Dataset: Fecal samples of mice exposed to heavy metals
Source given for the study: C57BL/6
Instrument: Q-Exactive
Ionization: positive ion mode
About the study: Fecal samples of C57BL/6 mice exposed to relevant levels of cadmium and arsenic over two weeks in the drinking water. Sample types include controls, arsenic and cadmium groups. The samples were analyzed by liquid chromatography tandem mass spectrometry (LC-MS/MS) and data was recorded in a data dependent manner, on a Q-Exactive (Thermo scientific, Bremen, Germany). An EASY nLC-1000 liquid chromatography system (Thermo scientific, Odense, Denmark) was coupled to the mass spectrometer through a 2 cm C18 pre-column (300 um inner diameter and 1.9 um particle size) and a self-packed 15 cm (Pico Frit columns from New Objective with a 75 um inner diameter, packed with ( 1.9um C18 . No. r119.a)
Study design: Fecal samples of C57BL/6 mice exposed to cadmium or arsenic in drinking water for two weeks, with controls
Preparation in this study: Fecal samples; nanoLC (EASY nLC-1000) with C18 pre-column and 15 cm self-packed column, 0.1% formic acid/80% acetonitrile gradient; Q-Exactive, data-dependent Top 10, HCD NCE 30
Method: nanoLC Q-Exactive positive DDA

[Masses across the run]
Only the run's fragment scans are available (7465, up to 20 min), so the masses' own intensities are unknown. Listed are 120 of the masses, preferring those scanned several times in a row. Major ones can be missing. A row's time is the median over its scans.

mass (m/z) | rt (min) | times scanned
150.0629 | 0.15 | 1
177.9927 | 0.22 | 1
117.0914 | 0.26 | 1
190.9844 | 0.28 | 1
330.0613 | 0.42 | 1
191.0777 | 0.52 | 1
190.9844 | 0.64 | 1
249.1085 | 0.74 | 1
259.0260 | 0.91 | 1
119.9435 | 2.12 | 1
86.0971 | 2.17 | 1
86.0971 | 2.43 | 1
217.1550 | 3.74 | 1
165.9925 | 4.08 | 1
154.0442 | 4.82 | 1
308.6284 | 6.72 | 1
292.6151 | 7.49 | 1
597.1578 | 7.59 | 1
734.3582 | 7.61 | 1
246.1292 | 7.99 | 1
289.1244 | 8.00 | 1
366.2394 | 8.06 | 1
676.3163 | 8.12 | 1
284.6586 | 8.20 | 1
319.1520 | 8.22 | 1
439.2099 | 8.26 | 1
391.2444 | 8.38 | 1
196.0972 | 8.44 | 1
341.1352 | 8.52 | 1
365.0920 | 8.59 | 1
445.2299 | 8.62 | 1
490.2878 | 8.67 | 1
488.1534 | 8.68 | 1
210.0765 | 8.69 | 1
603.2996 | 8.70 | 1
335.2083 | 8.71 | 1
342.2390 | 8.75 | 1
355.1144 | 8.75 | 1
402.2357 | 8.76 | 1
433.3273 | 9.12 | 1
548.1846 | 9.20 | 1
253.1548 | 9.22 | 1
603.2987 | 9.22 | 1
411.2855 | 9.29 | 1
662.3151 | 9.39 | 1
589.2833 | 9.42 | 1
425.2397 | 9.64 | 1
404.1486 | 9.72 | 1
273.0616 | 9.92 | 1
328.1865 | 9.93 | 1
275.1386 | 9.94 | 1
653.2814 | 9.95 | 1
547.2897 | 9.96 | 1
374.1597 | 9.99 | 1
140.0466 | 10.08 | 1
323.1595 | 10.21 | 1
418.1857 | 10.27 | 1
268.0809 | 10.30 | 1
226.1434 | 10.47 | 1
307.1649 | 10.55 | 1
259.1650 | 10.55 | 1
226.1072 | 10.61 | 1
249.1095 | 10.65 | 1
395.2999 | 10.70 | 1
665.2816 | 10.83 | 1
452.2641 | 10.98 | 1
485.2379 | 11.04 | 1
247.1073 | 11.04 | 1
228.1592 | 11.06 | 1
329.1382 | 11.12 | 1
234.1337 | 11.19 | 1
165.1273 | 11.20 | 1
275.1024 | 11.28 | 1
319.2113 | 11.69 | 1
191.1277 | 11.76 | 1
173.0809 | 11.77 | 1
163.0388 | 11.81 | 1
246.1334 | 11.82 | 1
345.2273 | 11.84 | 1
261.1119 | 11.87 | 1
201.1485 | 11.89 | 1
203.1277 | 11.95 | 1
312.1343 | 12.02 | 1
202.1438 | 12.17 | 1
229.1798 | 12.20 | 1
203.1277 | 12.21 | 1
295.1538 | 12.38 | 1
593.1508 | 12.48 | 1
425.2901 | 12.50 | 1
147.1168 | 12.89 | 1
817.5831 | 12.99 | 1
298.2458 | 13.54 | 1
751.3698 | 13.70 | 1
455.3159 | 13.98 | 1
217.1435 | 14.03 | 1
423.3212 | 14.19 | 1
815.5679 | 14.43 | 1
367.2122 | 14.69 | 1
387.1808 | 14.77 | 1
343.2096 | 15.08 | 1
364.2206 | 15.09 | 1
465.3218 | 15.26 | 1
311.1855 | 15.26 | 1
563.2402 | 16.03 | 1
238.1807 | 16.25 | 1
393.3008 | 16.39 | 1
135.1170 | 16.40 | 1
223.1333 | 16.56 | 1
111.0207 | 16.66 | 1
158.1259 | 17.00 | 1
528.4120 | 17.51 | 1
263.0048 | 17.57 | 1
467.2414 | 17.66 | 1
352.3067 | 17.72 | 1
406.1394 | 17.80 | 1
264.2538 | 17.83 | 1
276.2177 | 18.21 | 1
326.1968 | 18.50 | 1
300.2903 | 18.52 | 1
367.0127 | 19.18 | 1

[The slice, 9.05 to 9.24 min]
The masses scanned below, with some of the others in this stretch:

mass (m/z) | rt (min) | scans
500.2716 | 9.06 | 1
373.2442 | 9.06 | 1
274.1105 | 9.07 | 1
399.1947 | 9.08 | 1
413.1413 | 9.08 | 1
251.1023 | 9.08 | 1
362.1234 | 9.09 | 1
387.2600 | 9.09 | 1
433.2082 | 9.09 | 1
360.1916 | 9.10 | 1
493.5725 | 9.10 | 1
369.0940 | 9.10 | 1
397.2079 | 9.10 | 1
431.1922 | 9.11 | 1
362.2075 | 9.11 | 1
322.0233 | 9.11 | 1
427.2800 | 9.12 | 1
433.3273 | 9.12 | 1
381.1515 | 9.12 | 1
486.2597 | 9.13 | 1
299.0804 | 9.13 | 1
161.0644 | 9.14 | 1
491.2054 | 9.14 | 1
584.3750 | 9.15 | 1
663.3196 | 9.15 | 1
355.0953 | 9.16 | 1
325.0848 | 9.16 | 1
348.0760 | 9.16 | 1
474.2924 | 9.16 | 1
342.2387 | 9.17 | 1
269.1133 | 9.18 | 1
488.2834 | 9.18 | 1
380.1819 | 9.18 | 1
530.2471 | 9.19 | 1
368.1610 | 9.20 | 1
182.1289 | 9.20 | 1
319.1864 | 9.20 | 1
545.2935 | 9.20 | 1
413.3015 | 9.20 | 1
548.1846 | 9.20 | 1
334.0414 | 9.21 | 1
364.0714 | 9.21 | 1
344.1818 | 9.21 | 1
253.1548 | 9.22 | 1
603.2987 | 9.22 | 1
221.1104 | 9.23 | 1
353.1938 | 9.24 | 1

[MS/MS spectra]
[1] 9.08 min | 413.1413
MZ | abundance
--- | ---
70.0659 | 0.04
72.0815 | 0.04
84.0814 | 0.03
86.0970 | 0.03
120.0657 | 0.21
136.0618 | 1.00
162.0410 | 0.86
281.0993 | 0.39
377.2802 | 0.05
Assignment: Neutral formula C15H20N6O8 ([M+H]+); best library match N6-Threonylcarbamoyladenosine, SMILES CC(O)C(NC(=O)Nc1ncnc2c1ncn2C1OC(CO)C(O)C1O)C(=O)O. (Nucleosides, nucleotides, and analogues / Purine nucleosides).
Peaks: 120.0657 C4H10NO3+ (piece *NC(C(=O)O)C(C)O)

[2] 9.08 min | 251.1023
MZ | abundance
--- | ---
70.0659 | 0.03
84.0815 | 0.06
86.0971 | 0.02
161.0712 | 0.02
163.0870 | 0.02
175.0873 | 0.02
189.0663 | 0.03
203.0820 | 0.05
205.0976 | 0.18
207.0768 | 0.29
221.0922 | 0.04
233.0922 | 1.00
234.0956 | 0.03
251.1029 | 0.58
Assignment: The ion is C12H15N2O4+. (p = 0.96).
Peaks: 251.1029 C12H15N2O4+ precursor; 233.0922 C12H13N2O3+ (loss of H2O); 207.0768 C10H11N2O3+ (loss of C2H4O); 205.0976 C11H13N2O2+ (loss of CH2O2); 203.0820 C11H11N2O2+ (loss of CH4O2); 84.0815 C5H10N+

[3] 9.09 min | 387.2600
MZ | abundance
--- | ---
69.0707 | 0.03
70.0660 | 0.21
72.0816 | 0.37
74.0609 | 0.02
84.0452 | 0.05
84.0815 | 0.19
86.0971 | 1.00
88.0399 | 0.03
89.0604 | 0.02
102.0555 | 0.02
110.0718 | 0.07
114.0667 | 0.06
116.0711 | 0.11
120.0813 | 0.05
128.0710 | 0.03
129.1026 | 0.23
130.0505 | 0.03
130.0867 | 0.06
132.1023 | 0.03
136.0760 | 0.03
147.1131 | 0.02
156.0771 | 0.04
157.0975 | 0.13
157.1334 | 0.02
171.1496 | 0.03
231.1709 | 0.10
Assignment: Ion C18H35N4O5+, likely [M+H]+ of C18H34N4O5; structure open. (p = 0.95).
Peaks: 231.1709 C11H23N2O3+; 157.0975 C7H13N2O2+; 130.0867 C6H12NO2+; 129.1026 C6H13N2O+; 120.0813 C8H10N+; 116.0711 C5H10NO2+; 114.0667 C4H8N3O+; 110.0718 C5H8N3+; 86.0971 C5H12N+; 84.0815 C5H10N+; 84.0452 C4H6NO+; 72.0816 C4H10N+; 70.0660 C4H8N+
Structure candidates for C18H34N4O5 [M+H]+, most likely first: 0.08 CCC(C)C(NC(=O)C(NC(=O)C(NC(=O)CN)C(C)C)C(C)C)C(=O)O (in silico); 0.03 CC(C)CC(NC(=O)C(NC(=O)C(NC(=O)CN)C(C)C)C(C)C)C(=O)O (in silico); 0.89 something else

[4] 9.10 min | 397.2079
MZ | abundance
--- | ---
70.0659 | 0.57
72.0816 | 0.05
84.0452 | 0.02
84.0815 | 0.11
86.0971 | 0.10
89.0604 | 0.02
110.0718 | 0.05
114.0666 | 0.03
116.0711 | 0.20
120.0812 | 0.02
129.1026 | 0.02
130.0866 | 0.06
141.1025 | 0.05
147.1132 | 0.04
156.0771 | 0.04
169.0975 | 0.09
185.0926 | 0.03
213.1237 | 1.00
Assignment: Ion C18H29N4O6+, likely [M+H]+ of C18H28N4O6; structure open. (p = 0.98).
Peaks: 213.1237 C10H17N2O3+; 169.0975 C8H13N2O2+; 147.1132 C6H15N2O2+; 141.1025 C7H13N2O+; 130.0866 C6H12NO2+; 116.0711 C5H10NO2+; 110.0718 C5H8N3+; 86.0971 C5H12N+; 84.0815 C5H10N+; 72.0816 C4H10N+; 70.0659 C4H8N+
Structure candidates for C18H28N4O6 [M+H]+, most likely first: 0.13 CC(=O)NC(C)C(=O)NC(C)C(=O)N1CCCC1C(=O)N1CCCC1C(=O)O (in silico); 0.87 something else

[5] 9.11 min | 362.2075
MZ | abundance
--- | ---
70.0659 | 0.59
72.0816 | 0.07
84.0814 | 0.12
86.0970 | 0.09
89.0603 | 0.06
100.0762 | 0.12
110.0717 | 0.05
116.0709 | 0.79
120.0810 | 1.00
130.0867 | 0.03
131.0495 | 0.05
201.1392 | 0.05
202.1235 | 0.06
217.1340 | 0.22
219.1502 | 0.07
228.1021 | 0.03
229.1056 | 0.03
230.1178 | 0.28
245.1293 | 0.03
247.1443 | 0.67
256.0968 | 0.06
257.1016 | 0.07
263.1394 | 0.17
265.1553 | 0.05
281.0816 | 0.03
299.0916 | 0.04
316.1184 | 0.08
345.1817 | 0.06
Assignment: Ion C19H28N3O4+, likely [M+H]+ of C19H27N3O4; structure open. (p = 0.97). Likely class: Carboxylic acids and derivatives.
Peaks: 345.1817 C19H25N2O4+ (loss of NH3); 265.1553 C14H21N2O3+ (loss of C5H7NO); 263.1394 C14H19N2O3+ (loss of C5H9NO); 247.1443 C14H19N2O2+; 230.1178 C14H16NO2+; 219.1502 C13H19N2O+; 217.1340 C13H17N2O+; 202.1235 C13H16NO+; 201.1392 C13H17N2+; 131.0495 C9H7O+; 120.0810 C8H10N+; 116.0709 C5H10NO2+; 110.0717 C5H8N3+; 100.0762 C5H10NO+; 86.0970 C5H12N+; 84.0814 C5H10N+; 72.0816 C4H10N+; 70.0659 C4H8N+
Structure candidates for C19H27N3O4 [M+H]+, most likely first: 0.17 NCCCCC(=O)NC(Cc1ccccc1)C(=O)N1CCCC1C(=O)O (in silico); 0.04 Val-Phe-Pro, CC(C)C(N)C(=O)NC(Cc1ccccc1)C(=O)N1CCCC1C(=O)O; 0.79 something else

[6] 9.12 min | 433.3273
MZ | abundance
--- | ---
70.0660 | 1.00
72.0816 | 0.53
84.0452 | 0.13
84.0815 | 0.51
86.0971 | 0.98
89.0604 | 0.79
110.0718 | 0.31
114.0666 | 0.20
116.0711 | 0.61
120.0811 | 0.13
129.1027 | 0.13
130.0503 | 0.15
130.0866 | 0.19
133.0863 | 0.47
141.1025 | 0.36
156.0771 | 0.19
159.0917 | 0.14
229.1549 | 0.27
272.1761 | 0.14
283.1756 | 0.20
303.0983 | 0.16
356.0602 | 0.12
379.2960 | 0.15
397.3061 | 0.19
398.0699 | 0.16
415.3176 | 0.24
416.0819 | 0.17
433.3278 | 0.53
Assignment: Mass differences fit H2O to 415.3176, 2 H2O to 397.3061, 3 H2O to 379.2960. Candidate ion formulas, none certain: C22H45N2O6+ 0.72. Top candidate: [M+H]+ of C22H44N2O6. Under C22H45N2O6+: assigned ions: 415.3176 C22H43N2O5+, 397.3061 C22H41N2O4+, 379.2960 C22H39N2O3+, 229.1549 C11H21N2O3+, 159.0917 C10H11N2+, 141.1025 C7H13N2O+, 130.0866 C6H12NO2+, 130.0503 C5H8NO3+, 129.1027 C6H13N2O+, 120.0811 C8H10N+, 116.0711 C5H10NO2+, 86.0971 C5H12N+, 84.0815 C5H10N+, 84.0452 C4H6NO+, 72.0816 C4H10N+, 70.0660 C4H8N+.

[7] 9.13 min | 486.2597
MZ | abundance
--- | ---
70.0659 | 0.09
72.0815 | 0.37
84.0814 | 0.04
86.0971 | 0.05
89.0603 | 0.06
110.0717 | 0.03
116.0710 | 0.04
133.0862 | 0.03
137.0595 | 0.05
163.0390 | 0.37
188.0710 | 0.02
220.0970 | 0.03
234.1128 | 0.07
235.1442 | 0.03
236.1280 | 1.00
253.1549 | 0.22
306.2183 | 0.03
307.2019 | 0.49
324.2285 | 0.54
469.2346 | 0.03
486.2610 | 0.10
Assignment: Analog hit: Di-caffeoyl-spermidine | O=C(C=Cc1ccc(O)c(O)c1)NCCCCNCCCNC(=O)C=Cc1ccc(O)c(O)c1 | [M+H]+ | delta +16.0313 | +CH4. (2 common, 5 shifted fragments) Formula C26H35N3O6, [M+H]+. The link is tentative.
Peaks: 486.2610 C26H36N3O6+ precursor; 324.2285 C17H30N3O3+; 307.2019 C17H27N2O3+; 236.1280 C13H18NO3+; 234.1128 C13H16NO3+; 220.0970 C12H14NO3+; 163.0390 C9H7O3+

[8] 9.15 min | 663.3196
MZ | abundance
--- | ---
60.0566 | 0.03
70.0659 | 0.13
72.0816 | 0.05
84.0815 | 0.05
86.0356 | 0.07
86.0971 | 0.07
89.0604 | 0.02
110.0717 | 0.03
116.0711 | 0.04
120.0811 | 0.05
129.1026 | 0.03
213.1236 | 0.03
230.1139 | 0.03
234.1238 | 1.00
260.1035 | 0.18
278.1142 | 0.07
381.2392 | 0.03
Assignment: By mass alone: 120.0811 C8H10N+, 86.0971 C5H12N+, 70.0659 C4H8N+.

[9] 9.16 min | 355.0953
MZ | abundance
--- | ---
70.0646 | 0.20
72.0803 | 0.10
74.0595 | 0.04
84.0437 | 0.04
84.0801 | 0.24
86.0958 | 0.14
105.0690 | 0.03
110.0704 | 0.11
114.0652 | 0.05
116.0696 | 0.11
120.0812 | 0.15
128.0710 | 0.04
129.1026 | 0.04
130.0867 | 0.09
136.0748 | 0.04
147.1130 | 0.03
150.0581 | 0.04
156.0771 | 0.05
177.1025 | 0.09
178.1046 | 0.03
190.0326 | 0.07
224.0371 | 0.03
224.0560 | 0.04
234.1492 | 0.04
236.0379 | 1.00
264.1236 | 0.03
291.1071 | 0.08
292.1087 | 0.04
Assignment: By mass alone: 120.0812 C8H10N+, 72.0803 C4H10N+, 70.0646 C4H8N+. Commonly read as 70.0646 (proline immonium), though other structures fit.

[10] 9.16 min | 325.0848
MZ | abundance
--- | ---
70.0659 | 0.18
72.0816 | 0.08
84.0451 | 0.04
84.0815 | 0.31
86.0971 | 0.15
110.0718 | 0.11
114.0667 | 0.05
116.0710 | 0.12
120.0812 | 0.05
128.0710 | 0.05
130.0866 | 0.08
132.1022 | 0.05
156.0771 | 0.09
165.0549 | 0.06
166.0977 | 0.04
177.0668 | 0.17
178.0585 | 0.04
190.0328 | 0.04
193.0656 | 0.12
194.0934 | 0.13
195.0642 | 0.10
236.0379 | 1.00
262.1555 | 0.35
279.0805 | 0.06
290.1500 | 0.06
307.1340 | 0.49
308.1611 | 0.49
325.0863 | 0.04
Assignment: By mass alone: 116.0710 C5H10NO2+, 86.0971 C5H12N+, 84.0815 C5H10N+, 72.0816 C4H10N+, 70.0659 C4H8N+. Commonly read as 86.0971 (leucine or isoleucine immonium), 84.0815 (lysine or pipecolate immonium), 70.0659 (proline immonium), though other structures fit.

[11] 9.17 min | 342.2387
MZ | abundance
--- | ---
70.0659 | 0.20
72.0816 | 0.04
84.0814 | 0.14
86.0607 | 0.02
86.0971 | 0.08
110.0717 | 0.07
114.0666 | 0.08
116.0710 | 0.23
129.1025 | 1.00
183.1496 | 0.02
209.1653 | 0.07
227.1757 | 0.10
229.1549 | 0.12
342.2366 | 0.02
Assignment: Ion C17H32N3O4+, likely [M+H]+ of C17H31N3O4; structure open. (p = 0.97).
Peaks: 342.2366 C17H32N3O4+ precursor; 229.1549 C11H21N2O3+; 227.1757 C12H23N2O2+; 209.1653 C12H21N2O+; 129.1025 C6H13N2O+; 116.0710 C5H10NO2+; 114.0666 C4H8N3O+; 110.0717 C5H8N3+; 86.0971 C5H12N+; 84.0814 C5H10N+; 72.0816 C4H10N+; 70.0659 C4H8N+
Structure candidates for C17H31N3O4 [M+H]+, most likely first: 0.09 Ile-Ile-Pro, CCC(C)C(N)C(=O)NC(C(=O)N1CCCC1C(=O)O)C(C)CC; 0.05 Ile-Leu-Pro, CCC(C)C(N)C(=O)NC(CC(C)C)C(=O)N1CCCC1C(=O)O; 0.05 Leu-Ile-Pro, CCC(C)C(NC(=O)C(N)CC(C)C)C(=O)N1CCCC1C(=O)O; 0.04 Leu-Leu-Pro, CC(C)CC(N)C(=O)NC(CC(C)C)C(=O)N1CCCC1C(=O)O; 0.77 something else

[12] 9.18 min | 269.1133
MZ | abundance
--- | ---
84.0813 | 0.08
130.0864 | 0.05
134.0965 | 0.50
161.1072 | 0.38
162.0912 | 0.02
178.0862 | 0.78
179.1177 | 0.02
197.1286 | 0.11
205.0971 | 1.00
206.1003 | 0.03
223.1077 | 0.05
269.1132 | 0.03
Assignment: Ion C12H17N2O5+, likely [M+H]+ of C12H16N2O5; structure open. (p = 0.99). Likely class: Carboxylic acids and derivatives.
Peaks: 269.1132 C12H17N2O5+ precursor; 223.1077 C11H15N2O3+ (loss of CH2O2); 205.0971 C11H13N2O2+ (loss of CH2O2 + H2O); 197.1286 C10H17N2O2+ (loss of C2O3); 178.0862 C10H12NO2+ (loss of C2H5NO3); 161.1072 C10H13N2+; 134.0965 C9H12N+; 130.0864 C6H12NO2+; 84.0813 C5H10N+
Structure candidates for C12H16N2O5 [M+H]+, most likely first: 0.18 NC(CCCCn1c(C=O)ccc1C(=O)O)C(=O)O (in silico); 0.82 something else

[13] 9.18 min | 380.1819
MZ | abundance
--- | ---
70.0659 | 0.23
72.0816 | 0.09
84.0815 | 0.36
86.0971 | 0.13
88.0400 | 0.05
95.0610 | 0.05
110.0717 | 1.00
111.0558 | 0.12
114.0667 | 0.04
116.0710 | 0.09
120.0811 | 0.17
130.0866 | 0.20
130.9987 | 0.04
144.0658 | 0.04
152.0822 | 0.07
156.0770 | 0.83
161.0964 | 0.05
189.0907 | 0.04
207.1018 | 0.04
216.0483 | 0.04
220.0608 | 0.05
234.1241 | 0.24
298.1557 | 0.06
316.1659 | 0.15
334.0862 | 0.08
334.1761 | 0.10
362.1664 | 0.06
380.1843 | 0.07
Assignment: Ion C18H26N3O6+, likely [M+H]+ of C18H25N3O6; structure open. (p = 0.93). Likely class: Carboxylic acids and derivatives.
Peaks: 380.1843 C18H26N3O6+ precursor; 334.1761 C17H24N3O4+ (loss of CH2O2); 316.1659 C17H22N3O3+ (loss of CH2O2 + H2O); 298.1557 C17H20N3O2+; 234.1241 C12H16N3O2+; 220.0608 C11H10NO4+; 207.1018 C12H15O3+; 161.0964 C11H13O+; 156.0770 C6H10N3O2+; 152.0822 C7H10N3O+; 144.0658 C6H10NO3+; 130.9987 C4H3O5+; 130.0866 C6H12NO2+; 120.0811 C8H10N+; 116.0710 C5H10NO2+; 114.0667 C4H8N3O+; 111.0558 C5H7N2O+; 110.0717 C5H8N3+; 95.0610 C5H7N2+; 88.0400 C3H6NO2+; 86.0971 C5H12N+; 84.0815 C5H10N+; 72.0816 C4H10N+; 70.0659 C4H8N+

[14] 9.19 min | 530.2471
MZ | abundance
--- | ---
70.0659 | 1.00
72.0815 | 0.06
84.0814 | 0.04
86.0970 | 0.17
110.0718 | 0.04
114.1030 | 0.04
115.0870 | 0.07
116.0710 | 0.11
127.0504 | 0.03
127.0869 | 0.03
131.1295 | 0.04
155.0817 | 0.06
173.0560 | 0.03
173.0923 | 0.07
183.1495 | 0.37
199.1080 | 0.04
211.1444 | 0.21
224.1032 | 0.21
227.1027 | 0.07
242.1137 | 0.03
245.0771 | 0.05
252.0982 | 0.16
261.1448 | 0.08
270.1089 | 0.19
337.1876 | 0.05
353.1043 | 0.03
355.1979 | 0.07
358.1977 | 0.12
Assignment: Ion C22H36N5O10+, likely [M+H]+ of C22H35N5O10; structure open. (p = 0.99). Likely class: Polypeptides.
Peaks: 358.1977 C16H28N3O6+; 270.1089 C11H16N3O5+; 261.1448 C11H21N2O5+; 252.0982 C11H14N3O4+; 245.0771 C9H13N2O6+; 227.1027 C10H15N2O4+; 224.1032 C10H14N3O3+; 211.1444 C11H19N2O2+; 199.1080 C9H15N2O3+; 183.1495 C10H19N2O+; 173.0923 C7H13N2O3+; 155.0817 C7H11N2O2+; 131.1295 C5H15N4+; 116.0710 C5H10NO2+; 115.0870 C5H11N2O+; 114.1030 C5H12N3+; 86.0970 C5H12N+; 84.0814 C5H10N+; 72.0815 C4H10N+; 70.0659 C4H8N+

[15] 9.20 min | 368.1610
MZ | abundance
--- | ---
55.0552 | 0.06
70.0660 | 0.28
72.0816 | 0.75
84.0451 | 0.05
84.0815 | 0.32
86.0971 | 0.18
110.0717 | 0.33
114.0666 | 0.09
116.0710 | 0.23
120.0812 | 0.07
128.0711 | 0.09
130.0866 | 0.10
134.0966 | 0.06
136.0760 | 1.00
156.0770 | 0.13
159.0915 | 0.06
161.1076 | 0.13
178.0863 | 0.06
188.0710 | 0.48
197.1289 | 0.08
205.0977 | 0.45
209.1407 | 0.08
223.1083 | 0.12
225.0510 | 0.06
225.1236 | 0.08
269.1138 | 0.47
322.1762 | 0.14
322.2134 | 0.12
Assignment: Ion C20H22N3O4+, likely [M+H]+ of C20H21N3O4; structure open. (p = 0.92). Likely class: Carboxylic acids and derivatives.
Peaks: 225.1236 C11H17N2O3+; 223.1083 C11H15N2O3+; 205.0977 C11H13N2O2+; 197.1289 C10H17N2O2+; 188.0710 C11H10NO2+; 178.0863 C10H12NO2+; 161.1076 C10H13N2+; 159.0915 C10H11N2+; 156.0770 C6H10N3O2+; 136.0760 C8H10NO+; 134.0966 C9H12N+; 130.0866 C6H12NO2+; 128.0711 C6H10NO2+; 120.0812 C8H10N+; 116.0710 C5H10NO2+; 114.0666 C4H8N3O+; 110.0717 C5H8N3+; 86.0971 C5H12N+; 84.0815 C5H10N+; 84.0451 C4H6NO+; 72.0816 C4H10N+; 70.0660 C4H8N+; 55.0552 C4H7+
Structure candidates for C20H21N3O4 [M+H]+, most likely first: 0.49 YW dipeptide, NC(Cc1ccc(O)cc1)C(=O)NC(Cc1c[nH]c2ccccc12)C(=O)O; 0.03 NC(Cc1ccc(O)cc1)C(=O)OC(=O)C(N)Cc1c[nH]c2ccccc12; 0.48 something else

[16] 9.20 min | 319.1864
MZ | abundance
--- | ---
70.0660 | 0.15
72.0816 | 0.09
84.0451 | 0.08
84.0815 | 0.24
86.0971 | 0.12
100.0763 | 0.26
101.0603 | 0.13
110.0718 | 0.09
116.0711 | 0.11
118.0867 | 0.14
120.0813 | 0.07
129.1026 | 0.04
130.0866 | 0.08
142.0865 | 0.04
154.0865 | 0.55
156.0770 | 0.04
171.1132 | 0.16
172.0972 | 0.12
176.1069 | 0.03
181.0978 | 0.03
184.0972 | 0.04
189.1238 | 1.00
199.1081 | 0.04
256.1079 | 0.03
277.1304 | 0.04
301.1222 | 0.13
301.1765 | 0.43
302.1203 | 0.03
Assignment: Ion C14H27N2O6+, likely [M+H]+ of C14H26N2O6; structure open. (p = 0.98).
Peaks: 301.1765 C14H25N2O5+ (loss of H2O); 189.1238 C8H17N2O3+; 172.0972 C8H14NO3+; 171.1132 C8H15N2O2+; 154.0865 C8H12NO2+; 142.0865 C7H12NO2+; 130.0866 C6H12NO2+; 120.0813 C8H10N+; 118.0867 C5H12NO2+; 116.0711 C5H10NO2+; 101.0603 C5H9O2+; 100.0763 C5H10NO+; 86.0971 C5H12N+; 84.0815 C5H10N+; 84.0451 C4H6NO+; 72.0816 C4H10N+; 70.0660 C4H8N+
Structure candidates for C14H26N2O6 [M+H]+, most likely first: 0.11 CC(C)(CO)C(O)C(=O)NCCC(=O)NCCCCC(=O)O (in silico); 0.89 something else

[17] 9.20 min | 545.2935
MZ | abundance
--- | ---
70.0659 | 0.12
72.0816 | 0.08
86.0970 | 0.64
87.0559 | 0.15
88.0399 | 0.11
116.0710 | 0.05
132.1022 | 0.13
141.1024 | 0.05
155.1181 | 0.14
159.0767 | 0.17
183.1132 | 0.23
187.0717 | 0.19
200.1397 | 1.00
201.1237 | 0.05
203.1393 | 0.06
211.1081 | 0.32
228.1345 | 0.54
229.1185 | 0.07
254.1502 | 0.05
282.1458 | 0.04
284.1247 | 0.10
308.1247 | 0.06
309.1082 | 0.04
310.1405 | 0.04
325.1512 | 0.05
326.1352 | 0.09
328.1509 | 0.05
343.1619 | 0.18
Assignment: Ion C23H41N6O9+, likely [M+H]+ of C23H40N6O9; structure open. (p = 0.98). Likely class: Carboxylic acids and derivatives.
Peaks: 343.1619 C14H23N4O6+; 328.1509 C14H22N3O6+; 326.1352 C14H20N3O6+; 310.1405 C14H20N3O5+; 308.1247 C14H18N3O5+; 284.1247 C12H18N3O5+; 282.1458 C13H20N3O4+; 254.1502 C12H20N3O3+; 229.1185 C10H17N2O4+; 228.1345 C10H18N3O3+; 211.1081 C10H15N2O3+; 203.1393 C9H19N2O3+; 201.1237 C9H17N2O3+; 200.1397 C9H18N3O2+; 187.0717 C7H11N2O4+; 183.1132 C9H15N2O2+; 159.0767 C6H11N2O3+; 155.1181 C8H15N2O+; 141.1024 C7H13N2O+; 132.1022 C6H14NO2+; 116.0710 C5H10NO2+; 88.0399 C3H6NO2+; 87.0559 C3H7N2O+; 86.0970 C5H12N+; 72.0816 C4H10N+; 70.0659 C4H8N+

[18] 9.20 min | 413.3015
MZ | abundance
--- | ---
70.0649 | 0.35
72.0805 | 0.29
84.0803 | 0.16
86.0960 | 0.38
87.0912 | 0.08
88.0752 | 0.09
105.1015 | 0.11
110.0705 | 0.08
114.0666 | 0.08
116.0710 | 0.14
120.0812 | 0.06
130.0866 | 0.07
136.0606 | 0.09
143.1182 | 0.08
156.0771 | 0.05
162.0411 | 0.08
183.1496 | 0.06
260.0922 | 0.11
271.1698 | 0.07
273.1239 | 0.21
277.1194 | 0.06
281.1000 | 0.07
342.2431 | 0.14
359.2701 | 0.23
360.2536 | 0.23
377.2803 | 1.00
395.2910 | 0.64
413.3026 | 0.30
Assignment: Ion C22H41N2O5+, likely [M+H]+ of C22H40N2O5; structure open. (p = 0.94).
Peaks: 413.3026 C22H41N2O5+ precursor; 395.2910 C22H39N2O4+ (loss of H2O); 377.2803 C22H37N2O3+ (loss of 2 H2O); 360.2536 C22H34NO3+ (loss of 2 H2O + NH3); 359.2701 C22H35N2O2+ (loss of 3 H2O); 342.2431 C22H32NO2+; 183.1496 C10H19N2O+; 162.0411 C5H8NO5+; 143.1182 C7H15N2O+; 136.0606 C4H10NO4+; 130.0866 C6H12NO2+; 120.0812 C8H10N+; 116.0710 C5H10NO2+; 88.0752 C4H10NO+; 87.0912 C4H11N2+; 86.0960 C5H12N+; 84.0803 C5H10N+; 72.0805 C4H10N+; 70.0649 C4H8N+
Structure candidates for C22H40N2O5 [M+H]+, most likely first: 0.09 CCCCCC(O)C=CC1C(O)CC(O)C1CC(=O)CCC(=O)NCCCCN (in silico); 0.04 CCCCCC(O)C=CC1OC(O)CC(O)C1CC=CCC(=O)NCCCCN (in silico); 0.87 something else

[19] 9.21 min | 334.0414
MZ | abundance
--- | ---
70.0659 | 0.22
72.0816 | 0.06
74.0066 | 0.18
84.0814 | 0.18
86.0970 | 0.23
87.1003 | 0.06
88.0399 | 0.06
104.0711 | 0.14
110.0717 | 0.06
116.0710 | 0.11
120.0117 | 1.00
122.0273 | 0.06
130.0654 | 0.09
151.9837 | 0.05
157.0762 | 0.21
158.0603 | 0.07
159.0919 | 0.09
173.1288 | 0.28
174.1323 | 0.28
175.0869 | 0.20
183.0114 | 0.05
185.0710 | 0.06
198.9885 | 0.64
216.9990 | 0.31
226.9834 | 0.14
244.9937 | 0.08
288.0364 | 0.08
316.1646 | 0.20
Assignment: Ion C12H16NO6S2+, likely [M+H]+ of C12H15NO6S2; structure open. (p = 0.93). Likely class: Carboxylic acids and derivatives.
Peaks: 288.0364 C11H14NO4S2+ (loss of CH2O2); 244.9937 C9H9O4S2+ (loss of C3H7NO2); 226.9834 C9H7O3S2+; 216.9990 C8H9O3S2+; 198.9885 C8H7O2S2+; 183.0114 C8H7O3S+; 158.0603 C10H8NO+; 151.9837 C3H6NO2S2+; 130.0654 C9H8N+; 122.0273 C3H8NO2S+; 120.0117 C3H6NO2S+; 116.0710 C5H10NO2+; 104.0711 C4H10NO2+; 88.0399 C3H6NO2+; 86.0970 C5H12N+; 84.0814 C5H10N+; 74.0066 C2H4NS+; 72.0816 C4H10N+; 70.0659 C4H8N+
Structure candidates for C12H15NO6S2 [M+H]+, most likely first: 0.19 NC(CSSC(Cc1ccc(O)c(O)c1)C(=O)O)C(=O)O (in silico); 0.81 something else

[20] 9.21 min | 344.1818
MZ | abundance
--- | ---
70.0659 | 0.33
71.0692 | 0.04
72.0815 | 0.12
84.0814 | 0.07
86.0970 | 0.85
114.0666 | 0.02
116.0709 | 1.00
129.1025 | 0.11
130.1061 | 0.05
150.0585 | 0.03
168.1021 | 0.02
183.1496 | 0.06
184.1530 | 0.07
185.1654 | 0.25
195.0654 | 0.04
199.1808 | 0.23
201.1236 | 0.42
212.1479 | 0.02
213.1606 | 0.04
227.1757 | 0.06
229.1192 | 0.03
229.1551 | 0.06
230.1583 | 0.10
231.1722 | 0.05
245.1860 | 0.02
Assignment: Ion C15H26N3O6+, likely [M+H]+ of C15H25N3O6; structure open. (p = 0.98). Likely class: Carboxylic acids and derivatives.
Peaks: 231.1722 C11H23N2O3+; 229.1551 C11H21N2O3+; 227.1757 C12H23N2O2+; 201.1236 C9H17N2O3+; 199.1808 C11H23N2O+; 185.1654 C10H21N2O+; 183.1496 C10H19N2O+; 129.1025 C6H13N2O+; 116.0709 C5H10NO2+; 86.0970 C5H12N+; 84.0814 C5H10N+; 72.0815 C4H10N+; 70.0659 C4H8N+
Structure candidates for C15H25N3O6 [M+H]+, most likely first: 0.11 Asp-Ile-Pro, CCC(C)C(NC(=O)C(N)CC(=O)O)C(=O)N1CCCC1C(=O)O; 0.89 something else

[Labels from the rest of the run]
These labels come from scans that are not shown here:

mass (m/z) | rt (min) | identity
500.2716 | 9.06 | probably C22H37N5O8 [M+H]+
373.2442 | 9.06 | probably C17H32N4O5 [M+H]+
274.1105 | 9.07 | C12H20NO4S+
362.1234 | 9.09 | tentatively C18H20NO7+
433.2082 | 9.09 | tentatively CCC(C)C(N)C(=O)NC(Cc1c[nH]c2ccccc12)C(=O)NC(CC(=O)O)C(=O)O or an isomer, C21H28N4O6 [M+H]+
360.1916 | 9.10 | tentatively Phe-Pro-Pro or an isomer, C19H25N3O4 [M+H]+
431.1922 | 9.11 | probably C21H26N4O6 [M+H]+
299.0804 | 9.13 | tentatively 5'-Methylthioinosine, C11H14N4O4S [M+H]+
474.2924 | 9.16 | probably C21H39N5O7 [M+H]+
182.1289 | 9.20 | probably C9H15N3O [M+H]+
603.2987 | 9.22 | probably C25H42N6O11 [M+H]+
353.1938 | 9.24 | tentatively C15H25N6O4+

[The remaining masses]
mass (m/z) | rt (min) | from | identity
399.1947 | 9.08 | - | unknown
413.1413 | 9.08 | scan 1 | putatively N6-Threonylcarbamoyladenosine, C15H20N6O8 [M+H]+
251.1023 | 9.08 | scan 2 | C12H15N2O4+
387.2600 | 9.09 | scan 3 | probably C18H34N4O5 [M+H]+
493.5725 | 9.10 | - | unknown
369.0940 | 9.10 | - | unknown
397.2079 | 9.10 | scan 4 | probably C18H28N4O6 [M+H]+
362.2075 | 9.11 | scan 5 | probably C19H27N3O4 [M+H]+
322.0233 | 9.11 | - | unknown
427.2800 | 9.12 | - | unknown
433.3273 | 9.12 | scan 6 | unknown
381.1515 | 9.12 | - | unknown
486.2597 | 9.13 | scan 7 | probably C26H35N3O6 [M+H]+
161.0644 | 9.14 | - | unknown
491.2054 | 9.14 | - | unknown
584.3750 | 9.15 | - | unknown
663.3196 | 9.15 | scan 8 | unknown
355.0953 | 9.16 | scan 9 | unknown
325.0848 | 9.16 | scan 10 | unknown
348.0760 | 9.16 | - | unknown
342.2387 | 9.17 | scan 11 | probably C17H31N3O4 [M+H]+
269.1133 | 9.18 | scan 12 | probably C12H16N2O5 [M+H]+
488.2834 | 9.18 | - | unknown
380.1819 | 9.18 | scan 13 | probably C18H25N3O6 [M+H]+
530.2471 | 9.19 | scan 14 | probably C22H35N5O10 [M+H]+
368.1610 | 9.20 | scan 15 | probably C20H21N3O4 [M+H]+
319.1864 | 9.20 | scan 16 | probably C14H26N2O6 [M+H]+
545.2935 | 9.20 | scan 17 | probably C23H40N6O9 [M+H]+
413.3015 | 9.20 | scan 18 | probably C22H40N2O5 [M+H]+
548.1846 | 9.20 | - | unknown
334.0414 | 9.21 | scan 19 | probably C12H15NO6S2 [M+H]+
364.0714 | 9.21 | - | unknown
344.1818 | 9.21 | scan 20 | probably C15H25N3O6 [M+H]+
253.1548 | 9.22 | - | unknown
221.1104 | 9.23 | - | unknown